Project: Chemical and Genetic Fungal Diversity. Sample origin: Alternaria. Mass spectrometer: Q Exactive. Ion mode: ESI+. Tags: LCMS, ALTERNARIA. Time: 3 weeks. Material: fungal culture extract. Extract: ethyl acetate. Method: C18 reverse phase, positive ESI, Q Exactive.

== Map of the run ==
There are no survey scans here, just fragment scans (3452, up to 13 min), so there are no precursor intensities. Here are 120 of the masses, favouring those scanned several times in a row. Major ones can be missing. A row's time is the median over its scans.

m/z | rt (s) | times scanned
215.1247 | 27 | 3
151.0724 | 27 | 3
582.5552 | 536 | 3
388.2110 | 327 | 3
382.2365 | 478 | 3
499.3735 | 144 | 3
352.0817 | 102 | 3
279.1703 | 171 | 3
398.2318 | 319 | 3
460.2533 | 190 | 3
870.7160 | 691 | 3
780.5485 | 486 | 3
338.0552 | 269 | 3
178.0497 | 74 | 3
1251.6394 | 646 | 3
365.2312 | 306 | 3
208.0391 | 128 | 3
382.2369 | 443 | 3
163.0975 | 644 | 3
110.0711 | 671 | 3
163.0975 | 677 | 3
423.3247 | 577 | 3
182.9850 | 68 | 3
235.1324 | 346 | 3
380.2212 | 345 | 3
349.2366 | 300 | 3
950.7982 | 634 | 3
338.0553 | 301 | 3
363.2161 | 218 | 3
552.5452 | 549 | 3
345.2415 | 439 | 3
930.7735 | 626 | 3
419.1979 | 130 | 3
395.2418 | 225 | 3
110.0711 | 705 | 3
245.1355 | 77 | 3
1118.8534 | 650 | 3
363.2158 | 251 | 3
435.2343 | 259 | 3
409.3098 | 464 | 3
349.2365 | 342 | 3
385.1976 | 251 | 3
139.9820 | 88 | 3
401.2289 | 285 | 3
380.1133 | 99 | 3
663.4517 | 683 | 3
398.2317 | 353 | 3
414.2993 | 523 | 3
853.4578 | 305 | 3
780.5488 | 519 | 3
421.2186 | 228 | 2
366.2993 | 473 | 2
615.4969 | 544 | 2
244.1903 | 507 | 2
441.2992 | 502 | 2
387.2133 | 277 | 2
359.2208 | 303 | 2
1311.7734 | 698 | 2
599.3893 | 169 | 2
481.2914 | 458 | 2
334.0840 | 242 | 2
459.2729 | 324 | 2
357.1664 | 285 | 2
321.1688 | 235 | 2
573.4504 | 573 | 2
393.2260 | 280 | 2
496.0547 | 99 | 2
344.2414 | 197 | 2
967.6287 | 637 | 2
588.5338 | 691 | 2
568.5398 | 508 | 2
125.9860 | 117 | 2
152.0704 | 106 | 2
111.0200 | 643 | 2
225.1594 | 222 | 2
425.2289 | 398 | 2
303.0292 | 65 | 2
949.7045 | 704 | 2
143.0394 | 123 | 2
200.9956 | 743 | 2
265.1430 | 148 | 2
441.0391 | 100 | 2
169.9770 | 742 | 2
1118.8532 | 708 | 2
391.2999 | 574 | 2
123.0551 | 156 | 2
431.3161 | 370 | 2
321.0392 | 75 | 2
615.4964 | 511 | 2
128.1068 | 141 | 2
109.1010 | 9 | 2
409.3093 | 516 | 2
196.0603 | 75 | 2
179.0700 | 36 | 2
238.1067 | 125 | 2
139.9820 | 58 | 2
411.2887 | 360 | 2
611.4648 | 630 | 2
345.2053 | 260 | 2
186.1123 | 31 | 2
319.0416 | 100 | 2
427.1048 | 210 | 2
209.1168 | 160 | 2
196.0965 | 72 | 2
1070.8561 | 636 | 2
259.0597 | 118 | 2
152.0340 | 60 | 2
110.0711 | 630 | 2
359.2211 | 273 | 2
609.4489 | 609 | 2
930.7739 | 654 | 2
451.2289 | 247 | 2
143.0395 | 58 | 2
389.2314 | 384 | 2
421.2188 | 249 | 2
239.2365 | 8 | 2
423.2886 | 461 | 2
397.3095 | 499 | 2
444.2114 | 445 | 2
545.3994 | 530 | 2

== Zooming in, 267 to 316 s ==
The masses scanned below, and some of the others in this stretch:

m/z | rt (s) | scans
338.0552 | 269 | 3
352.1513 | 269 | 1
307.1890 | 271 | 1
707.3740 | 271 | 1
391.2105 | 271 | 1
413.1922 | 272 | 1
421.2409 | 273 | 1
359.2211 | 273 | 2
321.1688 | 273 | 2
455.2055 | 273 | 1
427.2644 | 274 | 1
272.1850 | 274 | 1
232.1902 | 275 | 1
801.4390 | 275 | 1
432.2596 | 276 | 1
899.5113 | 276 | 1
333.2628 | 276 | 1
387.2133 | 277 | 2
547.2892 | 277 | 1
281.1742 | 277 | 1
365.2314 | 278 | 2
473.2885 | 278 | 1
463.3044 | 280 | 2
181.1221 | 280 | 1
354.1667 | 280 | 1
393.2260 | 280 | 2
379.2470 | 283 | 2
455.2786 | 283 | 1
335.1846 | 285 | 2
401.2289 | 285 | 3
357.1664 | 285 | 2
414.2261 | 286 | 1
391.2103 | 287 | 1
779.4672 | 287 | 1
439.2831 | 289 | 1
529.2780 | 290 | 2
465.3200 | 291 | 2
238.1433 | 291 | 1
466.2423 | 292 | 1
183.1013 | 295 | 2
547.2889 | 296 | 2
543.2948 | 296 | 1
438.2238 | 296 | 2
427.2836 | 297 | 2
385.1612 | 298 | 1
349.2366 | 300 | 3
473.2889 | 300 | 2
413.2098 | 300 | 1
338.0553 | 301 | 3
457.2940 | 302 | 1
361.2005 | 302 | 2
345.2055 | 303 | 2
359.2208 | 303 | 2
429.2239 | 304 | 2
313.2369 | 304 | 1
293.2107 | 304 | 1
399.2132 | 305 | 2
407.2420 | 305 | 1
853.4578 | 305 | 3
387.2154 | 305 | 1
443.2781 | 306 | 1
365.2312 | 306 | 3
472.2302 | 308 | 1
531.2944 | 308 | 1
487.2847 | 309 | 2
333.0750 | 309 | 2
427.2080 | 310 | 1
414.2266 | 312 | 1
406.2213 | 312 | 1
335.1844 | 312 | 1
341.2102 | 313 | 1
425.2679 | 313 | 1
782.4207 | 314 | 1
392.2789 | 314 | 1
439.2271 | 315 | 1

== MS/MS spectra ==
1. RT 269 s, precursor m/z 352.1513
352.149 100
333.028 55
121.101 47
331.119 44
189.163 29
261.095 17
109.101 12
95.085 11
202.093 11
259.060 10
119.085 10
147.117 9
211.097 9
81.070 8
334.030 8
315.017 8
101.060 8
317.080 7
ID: C19H23NNaO4+; most likely C19H23NO4 as [M+Na]+. No structure assigned. This ion alone may not settle the call.
Peaks: m/z 81.070 C6H9+ | m/z 95.085 C7H11+ | m/z 101.060 C5H9O2+ | m/z 109.101 C8H13+ | m/z 119.085 C9H11+ | m/z 147.117 C11H15+ | m/z 189.163 C14H21+ (loss of C5H2NNaO4) | m/z 211.097 C12H14NNaO+• | m/z 352.149 C19H23NNaO4+ precursor

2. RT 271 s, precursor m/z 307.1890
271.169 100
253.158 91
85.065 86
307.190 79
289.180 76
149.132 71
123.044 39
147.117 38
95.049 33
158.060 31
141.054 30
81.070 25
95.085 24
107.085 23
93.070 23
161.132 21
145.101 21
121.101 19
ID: C18H27O4+; most likely C18H26O4 as [M+H]+. No structure assigned.
Peaks: m/z 81.070 C6H9+ | m/z 85.065 C5H9O+ | m/z 93.070 C7H9+ | m/z 95.049 C6H7O+ | m/z 95.085 C7H11+ | m/z 107.085 C8H11+ | m/z 123.044 C7H7O2+ (loss of C11H20O2) | m/z 141.054 C7H9O3+ (loss of C11H18O) | m/z 145.101 C11H13+ (loss of C7H14O4) | m/z 147.117 C11H15+ (loss of C7H12O4) | m/z 149.132 C11H17+ (loss of C7H10O4) | m/z 161.132 C12H17+ (loss of C6H10O4) | m/z 253.158 C18H21O+ (loss of 3 H2O) | m/z 271.169 C18H23O2+ (loss of 2 H2O) | m/z 289.180 C18H25O3+ (loss of H2O) | m/z 307.190 C18H27O4+ precursor

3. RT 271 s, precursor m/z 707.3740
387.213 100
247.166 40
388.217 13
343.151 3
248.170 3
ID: Tentative formulas, best first: C39H56NaO10+, score 0.17. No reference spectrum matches.

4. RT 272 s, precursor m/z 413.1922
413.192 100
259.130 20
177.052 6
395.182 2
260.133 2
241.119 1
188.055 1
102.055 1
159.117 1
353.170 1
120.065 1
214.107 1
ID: C22H30NaO6+; most likely C22H30O6 as [M+Na]+. No structure assigned.
Peaks: m/z 177.052 C8H10NaO3+ | m/z 241.119 C14H18NaO2+ (loss of C8H12O4) | m/z 259.130 C14H20NaO3+ (loss of C8H10O3) | m/z 395.182 C22H28NaO5+ (loss of H2O) | m/z 413.192 C22H30NaO6+ precursor

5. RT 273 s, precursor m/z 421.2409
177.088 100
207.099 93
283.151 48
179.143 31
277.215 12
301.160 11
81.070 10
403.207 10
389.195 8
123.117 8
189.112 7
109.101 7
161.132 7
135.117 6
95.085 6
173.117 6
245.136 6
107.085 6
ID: Tentatively COCOCN(COC)c1nc(N(COC)COC)nc(N(COC)COC)n1 or a related isomer (C16H32N6O7, [M+H]+).
Chance of each structure for C16H32N6O7 [M+H]+: 0.35 COCOCN(COC)c1nc(N(COC)COC)nc(N(COC)COC)n1 | 0.65 something else
Peaks: m/z 81.070 C6H9+ | m/z 95.085 C7H11+ | m/z 107.085 C8H11+ | m/z 109.101 C8H13+ | m/z 123.117 C9H15+ | m/z 135.117 C10H15+ | m/z 161.132 C12H17+ | m/z 173.117 C9H17O3+ | m/z 177.088 C7H9N6+ | m/z 179.143 C12H19O+ | m/z 189.112 C9H17O4+ | m/z 207.099 C8H11N6O+ | m/z 245.136 C8H17N6O3+ (loss of C8H16O4) | m/z 301.160 C11H21N6O4+ (loss of C5H12O3)

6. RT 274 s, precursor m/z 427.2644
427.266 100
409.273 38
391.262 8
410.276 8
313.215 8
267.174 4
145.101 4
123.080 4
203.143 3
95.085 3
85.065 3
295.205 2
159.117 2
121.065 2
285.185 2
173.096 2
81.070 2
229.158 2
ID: Low-mass fragments fit 159.117 C12H15+, 145.101 C11H13+, 123.080 C8H11O+, 121.065 C8H9O+, 95.085 C7H11+, 85.065 C5H9O+, 81.070 C6H9+. No confident formula. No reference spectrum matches.

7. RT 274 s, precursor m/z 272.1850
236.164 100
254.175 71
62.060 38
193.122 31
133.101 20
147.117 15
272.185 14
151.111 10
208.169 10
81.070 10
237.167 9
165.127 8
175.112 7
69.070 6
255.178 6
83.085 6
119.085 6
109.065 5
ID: A weak lead: NAE 12:2;O2, C14H25NO4, [M+H]+.
Peaks: m/z 62.060 C2H8NO+ | m/z 69.070 C5H9+ | m/z 81.070 C6H9+ (loss of C8H17NO4) | m/z 83.085 C6H11+ (loss of C8H15NO4) | m/z 109.065 C7H9O+ (loss of C7H17NO3) | m/z 119.085 C9H11+ | m/z 133.101 C10H13+ | m/z 147.117 C11H15+ | m/z 151.111 C10H15O+ (loss of C4H11NO3) | m/z 165.127 C11H17O+ (loss of C3H9NO3) | m/z 175.112 C12H15O+ | m/z 193.122 C12H17O2+ | m/z 208.169 C13H22NO+ (loss of CH2O2 + H2O) | m/z 236.164 C14H22NO2+ (loss of 2 H2O) | m/z 254.175 C14H24NO3+ (loss of H2O) | m/z 272.185 C14H26NO4+ precursor

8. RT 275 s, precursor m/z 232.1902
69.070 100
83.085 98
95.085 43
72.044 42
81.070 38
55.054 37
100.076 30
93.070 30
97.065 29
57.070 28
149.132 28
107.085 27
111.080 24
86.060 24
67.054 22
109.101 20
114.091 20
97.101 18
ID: Composition C12H26NO3+; not identified further.
Peaks: m/z 55.054 C4H7+ (loss of C8H19NO3) | m/z 57.070 C4H9+ (loss of C8H17NO3) | m/z 67.054 C5H7+ | m/z 69.070 C5H9+ (loss of C7H17NO3) | m/z 72.044 C3H6NO+ (loss of C9H20O2) | m/z 81.070 C6H9+ | m/z 83.085 C6H11+ (loss of C6H15NO3) | m/z 86.060 C4H8NO+ (loss of C8H18O2) | m/z 93.070 C7H9+ | m/z 95.085 C7H11+ | m/z 97.065 C6H9O+ | m/z 97.101 C7H13+ (loss of C5H13NO3) | m/z 100.076 C5H10NO+ (loss of C7H16O2) | m/z 107.085 C8H11+ | m/z 109.101 C8H13+ | m/z 111.080 C7H11O+ | m/z 114.091 C6H12NO+ (loss of C6H14O2) | m/z 149.132 C11H17+

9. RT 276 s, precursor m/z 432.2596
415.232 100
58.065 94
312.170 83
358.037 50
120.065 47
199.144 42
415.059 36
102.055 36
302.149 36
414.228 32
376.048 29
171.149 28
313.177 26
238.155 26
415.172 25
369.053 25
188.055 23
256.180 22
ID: Tentatively Tentoxin, CC(C)CC1NC(=O)C(C)N(C)C(=O)CNC(=O)C(=Cc2ccccc2)N(C)C1=O or a related isomer (C22H30N4O4, [M+NH4]+). Class: Carboxylic acids and derivatives.
Peaks: m/z 58.065 C3H8N+ | m/z 102.055 C4H8NO2+ | m/z 120.065 C4H10NO3+ | m/z 171.149 C9H19N2O+ | m/z 199.144 C10H19N2O2+ | m/z 238.155 C12H20N3O2+ (loss of C10H14N2O2) | m/z 256.180 C16H22N3+ (loss of C6H12N2O4) | m/z 302.149 C16H20N3O3+ (loss of C6H14N2O) | m/z 312.170 C18H22N3O2+ (loss of C4H12N2O2) | m/z 313.177 C18H23N3O2+• | m/z 415.232 C22H31N4O4+ (loss of NH3)

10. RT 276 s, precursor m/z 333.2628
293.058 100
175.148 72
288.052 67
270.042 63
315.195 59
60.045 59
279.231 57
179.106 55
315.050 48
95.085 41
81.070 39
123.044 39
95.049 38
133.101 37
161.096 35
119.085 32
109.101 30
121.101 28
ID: C18H37O5+; most likely C18H36O5 as [M+H]+. No structure assigned.
Peaks: m/z 81.070 C6H9+ | m/z 95.049 C6H7O+ | m/z 95.085 C7H11+ | m/z 109.101 C8H13+ | m/z 119.085 C9H11+ | m/z 123.044 C7H7O2+ | m/z 133.101 C10H13+ | m/z 161.096 C11H13O+ | m/z 175.148 C13H19+ | m/z 179.106 C11H15O2+ | m/z 279.231 C18H31O2+ (loss of 3 H2O)

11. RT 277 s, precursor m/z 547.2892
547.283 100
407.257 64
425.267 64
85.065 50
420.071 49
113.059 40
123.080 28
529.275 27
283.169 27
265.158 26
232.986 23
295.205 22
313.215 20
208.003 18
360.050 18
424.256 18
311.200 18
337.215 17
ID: Low-mass fragments fit 123.080 C8H11O+, 113.059 C6H9O2+, 85.065 C5H9O+. No confident formula. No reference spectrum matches.

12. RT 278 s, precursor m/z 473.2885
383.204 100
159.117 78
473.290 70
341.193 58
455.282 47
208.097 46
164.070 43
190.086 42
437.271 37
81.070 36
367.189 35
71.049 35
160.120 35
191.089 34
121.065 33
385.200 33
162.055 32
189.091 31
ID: Low-mass fragments fit 159.117 C12H15+, 121.065 C8H9O+, 81.070 C6H9+, 71.049 C4H7O+. No confident formula. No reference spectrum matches.

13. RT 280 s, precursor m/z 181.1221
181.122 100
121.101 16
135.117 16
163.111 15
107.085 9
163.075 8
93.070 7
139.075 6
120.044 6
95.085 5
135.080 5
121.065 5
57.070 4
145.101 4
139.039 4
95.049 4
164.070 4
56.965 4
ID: [M+H]+ of C11H16O2; best candidate, uncertain: Dihydroactinidiolide, CC1(C)CCCC2(C)OC(=O)C=C12.
Chance of each structure for C11H16O2 [M+H]+: 0.62 Dihydroactinidiolide, CC1(C)CCCC2(C)OC(=O)C=C12 | 0.03 CC1=C(C)C2(C)CC(=O)OC2(C)C1 | 0.35 something else
Peaks: m/z 57.070 C4H9+ (loss of C7H8O2) | m/z 93.070 C7H9+ (loss of C4H8O2) | m/z 95.049 C6H7O+ (loss of C5H10O) | m/z 95.085 C7H11+ (loss of C4H6O2) | m/z 107.085 C8H11+ (loss of C3H6O2) | m/z 121.065 C8H9O+ (loss of C3H8O) | m/z 135.080 C9H11O+ (loss of C2H6O) | m/z 135.117 C10H15+ (loss of CH2O2) | m/z 139.075 C8H11O2+ (loss of C3H6) | m/z 145.101 C11H13+ (loss of 2 H2O) | m/z 163.111 C11H15O+ (loss of H2O) | m/z 181.122 C11H17O2+ precursor

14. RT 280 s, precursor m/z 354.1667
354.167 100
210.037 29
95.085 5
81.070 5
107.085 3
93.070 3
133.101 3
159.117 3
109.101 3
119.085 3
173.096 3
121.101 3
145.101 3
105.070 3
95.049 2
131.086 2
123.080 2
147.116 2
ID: C19H25NNaO4+; most likely C19H25NO4 as [M+Na]+. No structure assigned. This ion alone may not settle the call.
Peaks: m/z 81.070 C6H9+ | m/z 93.070 C7H9+ | m/z 95.049 C6H7O+ | m/z 95.085 C7H11+ | m/z 105.070 C8H9+ | m/z 107.085 C8H11+ | m/z 109.101 C8H13+ | m/z 119.085 C9H11+ | m/z 123.080 C8H11O+ | m/z 131.086 C10H11+ | m/z 133.101 C10H13+ | m/z 145.101 C11H13+ | m/z 147.116 C11H15+ | m/z 159.117 C12H15+ (loss of C7H10NNaO4) | m/z 173.096 C12H13O+ (loss of C7H12NNaO3) | m/z 354.167 C19H25NNaO4+ precursor

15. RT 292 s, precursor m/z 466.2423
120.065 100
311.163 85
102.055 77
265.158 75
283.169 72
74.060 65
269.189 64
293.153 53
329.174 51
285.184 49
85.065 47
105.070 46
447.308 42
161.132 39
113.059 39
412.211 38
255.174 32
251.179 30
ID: C24H36NO8+; most likely C24H35NO8 as [M+H]+. No structure assigned.
Peaks: m/z 74.060 C3H8NO+ | m/z 85.065 C5H9O+ | m/z 102.055 C4H8NO2+ | m/z 105.070 C8H9+ | m/z 113.059 C6H9O2+ | m/z 120.065 C4H10NO3+ | m/z 161.132 C12H17+ | m/z 251.179 C19H23+ | m/z 255.174 C18H23O+ | m/z 269.189 C19H25O+ (loss of C5H11NO7) | m/z 283.169 C19H23O2+ (loss of C5H13NO6) | m/z 285.184 C19H25O2+ (loss of C5H11NO6) | m/z 329.174 C20H25O4+ (loss of C4H11NO4) | m/z 412.211 C24H30NO5+ (loss of 3 H2O)

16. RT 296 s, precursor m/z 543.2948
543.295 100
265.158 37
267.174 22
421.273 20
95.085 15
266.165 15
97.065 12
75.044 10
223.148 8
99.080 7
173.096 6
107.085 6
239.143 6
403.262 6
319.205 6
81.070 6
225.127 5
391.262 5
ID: Precursor ion composition C31H43O8+; no structure assigned.
Peaks: m/z 75.044 C3H7O2+ | m/z 81.070 C6H9+ | m/z 95.085 C7H11+ | m/z 97.065 C6H9O+ | m/z 99.080 C6H11O+ | m/z 107.085 C8H11+ | m/z 173.096 C12H13O+ | m/z 223.148 C17H19+ | m/z 225.127 C16H17O+ | m/z 239.143 C17H19O+ | m/z 265.158 C19H21O+ | m/z 266.165 C19H22O+• | m/z 267.174 C19H23O+ | m/z 319.205 C23H27O+ | m/z 391.262 C27H35O2+ (loss of C4H8O6) | m/z 403.262 C28H35O2+ (loss of C3H8O6) | m/z 421.273 C28H37O3+ (loss of C3H6O5) | m/z 543.295 C31H43O8+ precursor

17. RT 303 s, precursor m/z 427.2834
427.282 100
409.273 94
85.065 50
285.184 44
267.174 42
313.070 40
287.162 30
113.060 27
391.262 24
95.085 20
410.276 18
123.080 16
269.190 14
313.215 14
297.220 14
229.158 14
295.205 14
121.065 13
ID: Composition C27H39O4+; not identified further.
Peaks: m/z 85.065 C5H9O+ | m/z 95.085 C7H11+ | m/z 113.060 C6H9O2+ | m/z 121.065 C8H9O+ | m/z 123.080 C8H11O+ | m/z 229.158 C16H21O+ (loss of C11H18O3) | m/z 267.174 C19H23O+ (loss of C8H16O3) | m/z 269.190 C19H25O+ (loss of C8H14O3) | m/z 285.184 C19H25O2+ (loss of C8H14O2) | m/z 295.205 C21H27O+ (loss of C6H12O3) | m/z 297.220 C21H29O+ (loss of C6H10O3) | m/z 313.215 C21H29O2+ (loss of C6H10O2) | m/z 391.262 C27H35O2+ (loss of 2 H2O) | m/z 409.273 C27H37O3+ (loss of H2O) | m/z 427.282 C27H39O4+ precursor

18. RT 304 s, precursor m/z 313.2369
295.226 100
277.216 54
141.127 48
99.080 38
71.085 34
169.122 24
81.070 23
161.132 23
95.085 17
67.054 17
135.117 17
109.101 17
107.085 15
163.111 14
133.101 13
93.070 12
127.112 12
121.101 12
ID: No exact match. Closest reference: FA 18:2;O ([M+H]+ 297.2424), shifted by +15.9949 (+O). Ion C18H33O4+, neutral C18H32O4. Treat the relationship as a lead only.
Peaks: m/z 67.054 C5H7+ | m/z 71.085 C5H11+ | m/z 81.070 C6H9+ | m/z 93.070 C7H9+ | m/z 95.085 C7H11+ | m/z 99.080 C6H11O+ | m/z 107.085 C8H11+ | m/z 109.101 C8H13+ | m/z 127.112 C8H15O+ (loss of C10H18O3) | m/z 133.101 C10H13+ | m/z 135.117 C10H15+ (loss of C8H18O4) | m/z 161.132 C12H17+ | m/z 163.111 C11H15O+ | m/z 169.122 C10H17O2+ (loss of C8H16O2) | m/z 277.216 C18H29O2+ (loss of 2 H2O) | m/z 295.226 C18H31O3+ (loss of H2O)

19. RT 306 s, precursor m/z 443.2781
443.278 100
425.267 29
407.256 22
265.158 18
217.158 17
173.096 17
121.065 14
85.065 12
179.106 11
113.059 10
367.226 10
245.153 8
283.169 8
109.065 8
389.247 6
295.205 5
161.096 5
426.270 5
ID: Composition C27H39O5+; not identified further.
Peaks: m/z 85.065 C5H9O+ | m/z 109.065 C7H9O+ | m/z 113.059 C6H9O2+ | m/z 121.065 C8H9O+ | m/z 161.096 C11H13O+ | m/z 173.096 C12H13O+ | m/z 179.106 C11H15O2+ | m/z 217.158 C15H21O+ | m/z 245.153 C16H21O2+ (loss of C11H18O3) | m/z 265.158 C19H21O+ (loss of C8H18O4) | m/z 283.169 C19H23O2+ (loss of C8H16O3) | m/z 295.205 C21H27O+ (loss of C6H12O4) | m/z 367.226 C24H31O3+ (loss of C3H8O2) | m/z 389.247 C27H33O2+ (loss of 3 H2O) | m/z 407.256 C27H35O3+ (loss of 2 H2O) | m/z 425.267 C27H37O4+ (loss of H2O) | m/z 443.278 C27H39O5+ precursor

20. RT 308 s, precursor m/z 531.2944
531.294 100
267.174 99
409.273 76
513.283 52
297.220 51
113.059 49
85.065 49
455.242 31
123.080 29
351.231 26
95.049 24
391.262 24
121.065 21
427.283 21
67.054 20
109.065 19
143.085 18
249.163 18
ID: Composition C30H43O8+; not identified further.
Peaks: m/z 67.054 C5H7+ | m/z 85.065 C5H9O+ | m/z 95.049 C6H7O+ | m/z 109.065 C7H9O+ | m/z 113.059 C6H9O2+ | m/z 121.065 C8H9O+ | m/z 123.080 C8H11O+ | m/z 143.085 C11H11+ | m/z 249.163 C19H21+ | m/z 267.174 C19H23O+ | m/z 297.220 C21H29O+ | m/z 351.231 C24H31O2+ (loss of C6H12O6) | m/z 391.262 C27H35O2+ (loss of C3H8O6) | m/z 409.273 C27H37O3+ (loss of C3H6O5) | m/z 427.283 C27H39O4+ (loss of C3H4O4) | m/z 455.242 C27H35O6+ (loss of C3H8O2) | m/z 513.283 C30H41O7+ (loss of H2O) | m/z 531.294 C30H43O8+ precursor

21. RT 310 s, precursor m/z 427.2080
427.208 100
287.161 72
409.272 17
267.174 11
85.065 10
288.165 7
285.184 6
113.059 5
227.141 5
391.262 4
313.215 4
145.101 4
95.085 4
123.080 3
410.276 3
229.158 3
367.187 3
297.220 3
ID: C23H32NaO6+; most likely C23H32O6 as [M+Na]+. No structure assigned.
Peaks: m/z 85.065 C5H9O+ | m/z 95.085 C7H11+ | m/z 113.059 C6H9O2+ | m/z 123.080 C8H11O+ | m/z 145.101 C11H13+ | m/z 227.141 C14H20NaO+ | m/z 229.158 C16H21O+ (loss of C7H11NaO5) | m/z 267.174 C19H23O+ (loss of C4H9NaO5) | m/z 285.184 C19H25O2+ (loss of C4H7NaO4) | m/z 287.161 C16H24NaO3+ (loss of C7H8O3) | m/z 297.220 C21H29O+ (loss of C2H3NaO5) | m/z 313.215 C21H29O2+ (loss of C2H3NaO4) | m/z 367.187 C21H28NaO4+ (loss of C2H4O2) | m/z 427.208 C23H32NaO6+ precursor

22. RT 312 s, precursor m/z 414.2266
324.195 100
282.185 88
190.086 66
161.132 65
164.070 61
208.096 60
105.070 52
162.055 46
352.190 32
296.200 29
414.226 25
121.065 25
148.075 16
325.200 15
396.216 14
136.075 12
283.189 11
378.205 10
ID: Composition C24H32NO5+; not identified further.
Peaks: m/z 105.070 C8H9+ | m/z 121.065 C8H9O+ | m/z 136.075 C8H10NO+ | m/z 148.075 C9H10NO+ | m/z 161.132 C12H17+ | m/z 162.055 C9H8NO2+ | m/z 164.070 C9H10NO2+ | m/z 190.086 C11H12NO2+ | m/z 208.096 C11H14NO3+ | m/z 282.185 C19H24NO+ (loss of C5H8O4) | m/z 296.200 C20H26NO+ (loss of C4H6O4) | m/z 324.195 C21H26NO2+ (loss of C3H6O3) | m/z 352.190 C22H26NO3+ (loss of C2H6O2) | m/z 378.205 C24H28NO3+ (loss of 2 H2O) | m/z 396.216 C24H30NO4+ (loss of H2O) | m/z 414.226 C24H32NO5+ precursor

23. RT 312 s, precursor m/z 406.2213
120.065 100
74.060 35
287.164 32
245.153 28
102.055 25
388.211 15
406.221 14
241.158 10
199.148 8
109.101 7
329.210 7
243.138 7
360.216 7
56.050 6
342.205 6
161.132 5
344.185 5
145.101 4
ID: C22H32NO6+; most likely C22H31NO6 as [M+H]+. No structure assigned.
Peaks: m/z 56.050 C3H6N+ | m/z 74.060 C3H8NO+ | m/z 102.055 C4H8NO2+ | m/z 109.101 C8H13+ | m/z 120.065 C4H10NO3+ | m/z 145.101 C11H13+ | m/z 161.132 C12H17+ | m/z 199.148 C15H19+ | m/z 241.158 C17H21O+ (loss of C5H11NO5) | m/z 243.138 C16H19O2+ (loss of C6H13NO4) | m/z 245.153 C16H21O2+ (loss of C6H11NO4) | m/z 287.164 C18H23O3+ (loss of C4H9NO3) | m/z 329.210 C21H29O3+ (loss of CH3NO3) | m/z 342.205 C21H28NO3+ (loss of CH2O2 + H2O) | m/z 344.185 C20H26NO4+ (loss of C2H6O2) | m/z 360.216 C21H30NO4+ (loss of CH2O2) | m/z 388.211 C22H30NO5+ (loss of H2O) | m/z 406.221 C22H32NO6+ precursor

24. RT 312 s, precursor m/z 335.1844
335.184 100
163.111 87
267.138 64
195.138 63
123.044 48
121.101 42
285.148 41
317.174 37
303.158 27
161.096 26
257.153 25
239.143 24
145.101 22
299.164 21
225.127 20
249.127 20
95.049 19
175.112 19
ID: Composition C19H27O5+; not identified further.
Peaks: m/z 95.049 C6H7O+ | m/z 123.044 C7H7O2+ | m/z 145.101 C11H13+ (loss of C8H14O5) | m/z 161.096 C11H13O+ (loss of C8H14O4) | m/z 163.111 C11H15O+ (loss of C8H12O4) | m/z 175.112 C12H15O+ (loss of C7H12O4) | m/z 195.138 C12H19O2+ (loss of C7H8O3) | m/z 225.127 C16H17O+ | m/z 239.143 C17H19O+ | m/z 249.127 C18H17O+ | m/z 257.153 C17H21O2+ (loss of C2H6O3) | m/z 267.138 C18H19O2+ | m/z 285.148 C18H21O3+ | m/z 299.164 C19H23O3+ (loss of 2 H2O) | m/z 303.158 C18H23O4+ (loss of CH4O) | m/z 317.174 C19H25O4+ (loss of H2O) | m/z 335.184 C19H27O5+ precursor

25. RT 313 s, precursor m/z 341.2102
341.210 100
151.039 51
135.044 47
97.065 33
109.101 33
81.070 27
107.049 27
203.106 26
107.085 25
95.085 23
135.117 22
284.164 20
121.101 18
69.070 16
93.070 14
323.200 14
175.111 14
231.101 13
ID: Composition C22H29O3+; not identified further.
Peaks: m/z 69.070 C5H9+ | m/z 81.070 C6H9+ | m/z 93.070 C7H9+ | m/z 95.085 C7H11+ | m/z 97.065 C6H9O+ | m/z 107.049 C7H7O+ | m/z 107.085 C8H11+ | m/z 109.101 C8H13+ | m/z 135.044 C8H7O2+ | m/z 135.117 C10H15+ | m/z 151.039 C8H7O3+ (loss of C14H22) | m/z 175.111 C12H15O+ (loss of C10H14O2) | m/z 203.106 C13H15O2+ (loss of C9H14O) | m/z 231.101 C14H15O3+ (loss of C8H14) | m/z 323.200 C22H27O2+ (loss of H2O) | m/z 341.210 C22H29O3+ precursor

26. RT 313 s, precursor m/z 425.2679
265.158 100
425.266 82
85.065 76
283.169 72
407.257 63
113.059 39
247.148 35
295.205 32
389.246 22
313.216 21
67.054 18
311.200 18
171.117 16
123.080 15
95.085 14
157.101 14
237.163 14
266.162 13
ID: Tentative composition C27H37O4+.
Peaks: m/z 67.054 C5H7+ | m/z 85.065 C5H9O+ | m/z 95.085 C7H11+ | m/z 113.059 C6H9O2+ | m/z 123.080 C8H11O+ | m/z 157.101 C12H13+ | m/z 171.117 C13H15+ | m/z 237.163 C18H21+ (loss of C9H16O4) | m/z 247.148 C19H19+ (loss of C8H18O4) | m/z 265.158 C19H21O+ (loss of C8H16O3) | m/z 283.169 C19H23O2+ (loss of C8H14O2) | m/z 295.205 C21H27O+ (loss of C6H10O3) | m/z 311.200 C21H27O2+ (loss of C6H10O2) | m/z 313.216 C21H29O2+ (loss of C6H8O2) | m/z 389.246 C27H33O2+ (loss of 2 H2O) | m/z 407.257 C27H35O3+ (loss of H2O) | m/z 425.266 C27H37O4+ precursor

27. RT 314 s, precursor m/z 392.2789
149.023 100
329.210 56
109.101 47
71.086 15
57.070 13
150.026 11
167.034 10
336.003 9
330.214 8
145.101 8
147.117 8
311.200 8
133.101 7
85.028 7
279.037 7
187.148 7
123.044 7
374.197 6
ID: C23H38NO4+; most likely C23H34O4 as [M+NH4]+. No structure assigned. Class: Prenol lipids.
Peaks: m/z 57.070 C4H9+ | m/z 71.086 C5H11+ | m/z 85.028 C4H5O2+ | m/z 109.101 C8H13+ | m/z 123.044 C7H7O2+ | m/z 133.101 C10H13+ | m/z 145.101 C11H13+ | m/z 147.117 C11H15+ | m/z 149.023 C8H5O3+ | m/z 167.034 C8H7O4+ | m/z 187.148 C14H19+ | m/z 311.200 C21H27O2+ | m/z 329.210 C21H29O3+

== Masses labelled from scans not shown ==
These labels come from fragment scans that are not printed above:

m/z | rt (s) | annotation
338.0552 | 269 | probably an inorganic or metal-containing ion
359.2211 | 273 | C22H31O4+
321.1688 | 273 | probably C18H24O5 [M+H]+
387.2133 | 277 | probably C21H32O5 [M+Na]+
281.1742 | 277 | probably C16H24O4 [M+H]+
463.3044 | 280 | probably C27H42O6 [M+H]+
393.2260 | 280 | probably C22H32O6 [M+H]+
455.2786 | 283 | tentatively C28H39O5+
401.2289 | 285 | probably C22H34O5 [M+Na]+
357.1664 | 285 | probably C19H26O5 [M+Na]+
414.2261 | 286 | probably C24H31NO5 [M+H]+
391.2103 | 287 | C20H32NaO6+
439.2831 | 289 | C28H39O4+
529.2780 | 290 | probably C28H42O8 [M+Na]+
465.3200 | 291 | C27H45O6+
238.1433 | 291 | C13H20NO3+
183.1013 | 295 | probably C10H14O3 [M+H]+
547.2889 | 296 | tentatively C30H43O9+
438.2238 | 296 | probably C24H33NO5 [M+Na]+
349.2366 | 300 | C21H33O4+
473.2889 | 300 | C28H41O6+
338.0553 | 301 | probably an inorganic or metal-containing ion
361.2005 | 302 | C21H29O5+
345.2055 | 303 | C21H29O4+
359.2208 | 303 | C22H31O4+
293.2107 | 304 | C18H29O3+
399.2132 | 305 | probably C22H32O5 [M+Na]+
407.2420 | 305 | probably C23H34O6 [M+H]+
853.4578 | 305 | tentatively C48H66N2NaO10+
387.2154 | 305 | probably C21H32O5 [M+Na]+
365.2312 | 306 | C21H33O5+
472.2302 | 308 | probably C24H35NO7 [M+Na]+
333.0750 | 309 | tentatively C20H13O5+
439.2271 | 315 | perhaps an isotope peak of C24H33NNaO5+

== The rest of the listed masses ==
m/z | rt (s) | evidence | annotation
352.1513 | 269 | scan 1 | probably C19H23NO4 [M+Na]+
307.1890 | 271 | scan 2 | probably C18H26O4 [M+H]+
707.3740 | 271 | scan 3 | unlabelled
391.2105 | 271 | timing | probably [M+H]+ of the molecule that gives 413.1922 (C22H30O6)
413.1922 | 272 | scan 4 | probably C22H30O6 [M+Na]+
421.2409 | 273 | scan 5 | tentatively COCOCN(COC)c1nc(N(COC)COC)nc(N(COC)COC)n1 or an isomer, C16H32N6O7 [M+H]+, usually a lab contaminant
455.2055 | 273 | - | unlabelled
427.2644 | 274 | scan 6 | unlabelled
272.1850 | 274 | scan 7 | tentatively NAE 12:2;O2, C14H25NO4 [M+H]+
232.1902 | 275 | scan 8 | C12H26NO3+
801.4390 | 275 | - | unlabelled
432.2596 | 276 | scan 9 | tentatively Tentoxin or an isomer, C22H30N4O4 [M+NH4]+
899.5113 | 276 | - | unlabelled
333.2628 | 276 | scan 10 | probably C18H36O5 [M+H]+
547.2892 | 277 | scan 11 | unlabelled
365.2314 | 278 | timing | probably [M+H]+ of the molecule that gives 387.2133 (C21H32O5)
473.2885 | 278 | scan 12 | unlabelled
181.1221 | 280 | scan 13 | tentatively Dihydroactinidiolide, C11H16O2 [M+H]+
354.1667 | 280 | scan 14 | probably C19H25NO4 [M+Na]+
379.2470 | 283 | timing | probably [M+H]+ of the molecule that gives 401.2289 (C22H34O5)
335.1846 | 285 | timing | probably [M+H]+ of the molecule that gives 357.1664 (C19H26O5)
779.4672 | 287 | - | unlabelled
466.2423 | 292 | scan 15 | probably C24H35NO8 [M+H]+
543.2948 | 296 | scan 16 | C31H43O8+
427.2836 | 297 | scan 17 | C27H39O4+
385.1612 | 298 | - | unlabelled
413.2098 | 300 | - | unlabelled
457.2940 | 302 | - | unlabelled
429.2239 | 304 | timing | probably [M+Na]+ of the molecule that gives 407.2420 (C23H34O6)
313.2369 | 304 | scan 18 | probably C18H32O4 [M+H]+
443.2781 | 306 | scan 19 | C27H39O5+
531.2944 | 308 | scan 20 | C30H43O8+
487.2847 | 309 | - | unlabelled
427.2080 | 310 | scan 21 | probably C23H32O6 [M+Na]+
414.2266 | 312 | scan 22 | C24H32NO5+
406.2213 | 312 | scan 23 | probably C22H31NO6 [M+H]+
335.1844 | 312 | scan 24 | C19H27O5+
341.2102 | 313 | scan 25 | C22H29O3+
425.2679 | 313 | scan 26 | tentatively C27H37O4+
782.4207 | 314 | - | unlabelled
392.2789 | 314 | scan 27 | probably C23H34O4 [M+NH4]+

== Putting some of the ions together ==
- At 272 s, 2 masses probably come from one molecule, C22H30O6: 413.1922 [M+Na]+ and 391.2105 [M+H]+.
- At 277 s, 2 masses probably come from one molecule, C21H32O5: 387.2133 [M+Na]+ and 365.2314 [M+H]+.
- At 285 s, 2 masses probably come from one molecule, C22H34O5: 401.2289 [M+Na]+ and 379.2470 [M+H]+.
- At 285 s, 2 masses probably come from one molecule, C19H26O5: 357.1664 [M+Na]+ and 335.1846 [M+H]+.
- At 305 s, 2 masses probably come from one molecule, C23H34O6: 407.2420 [M+H]+ and 429.2239 [M+Na]+.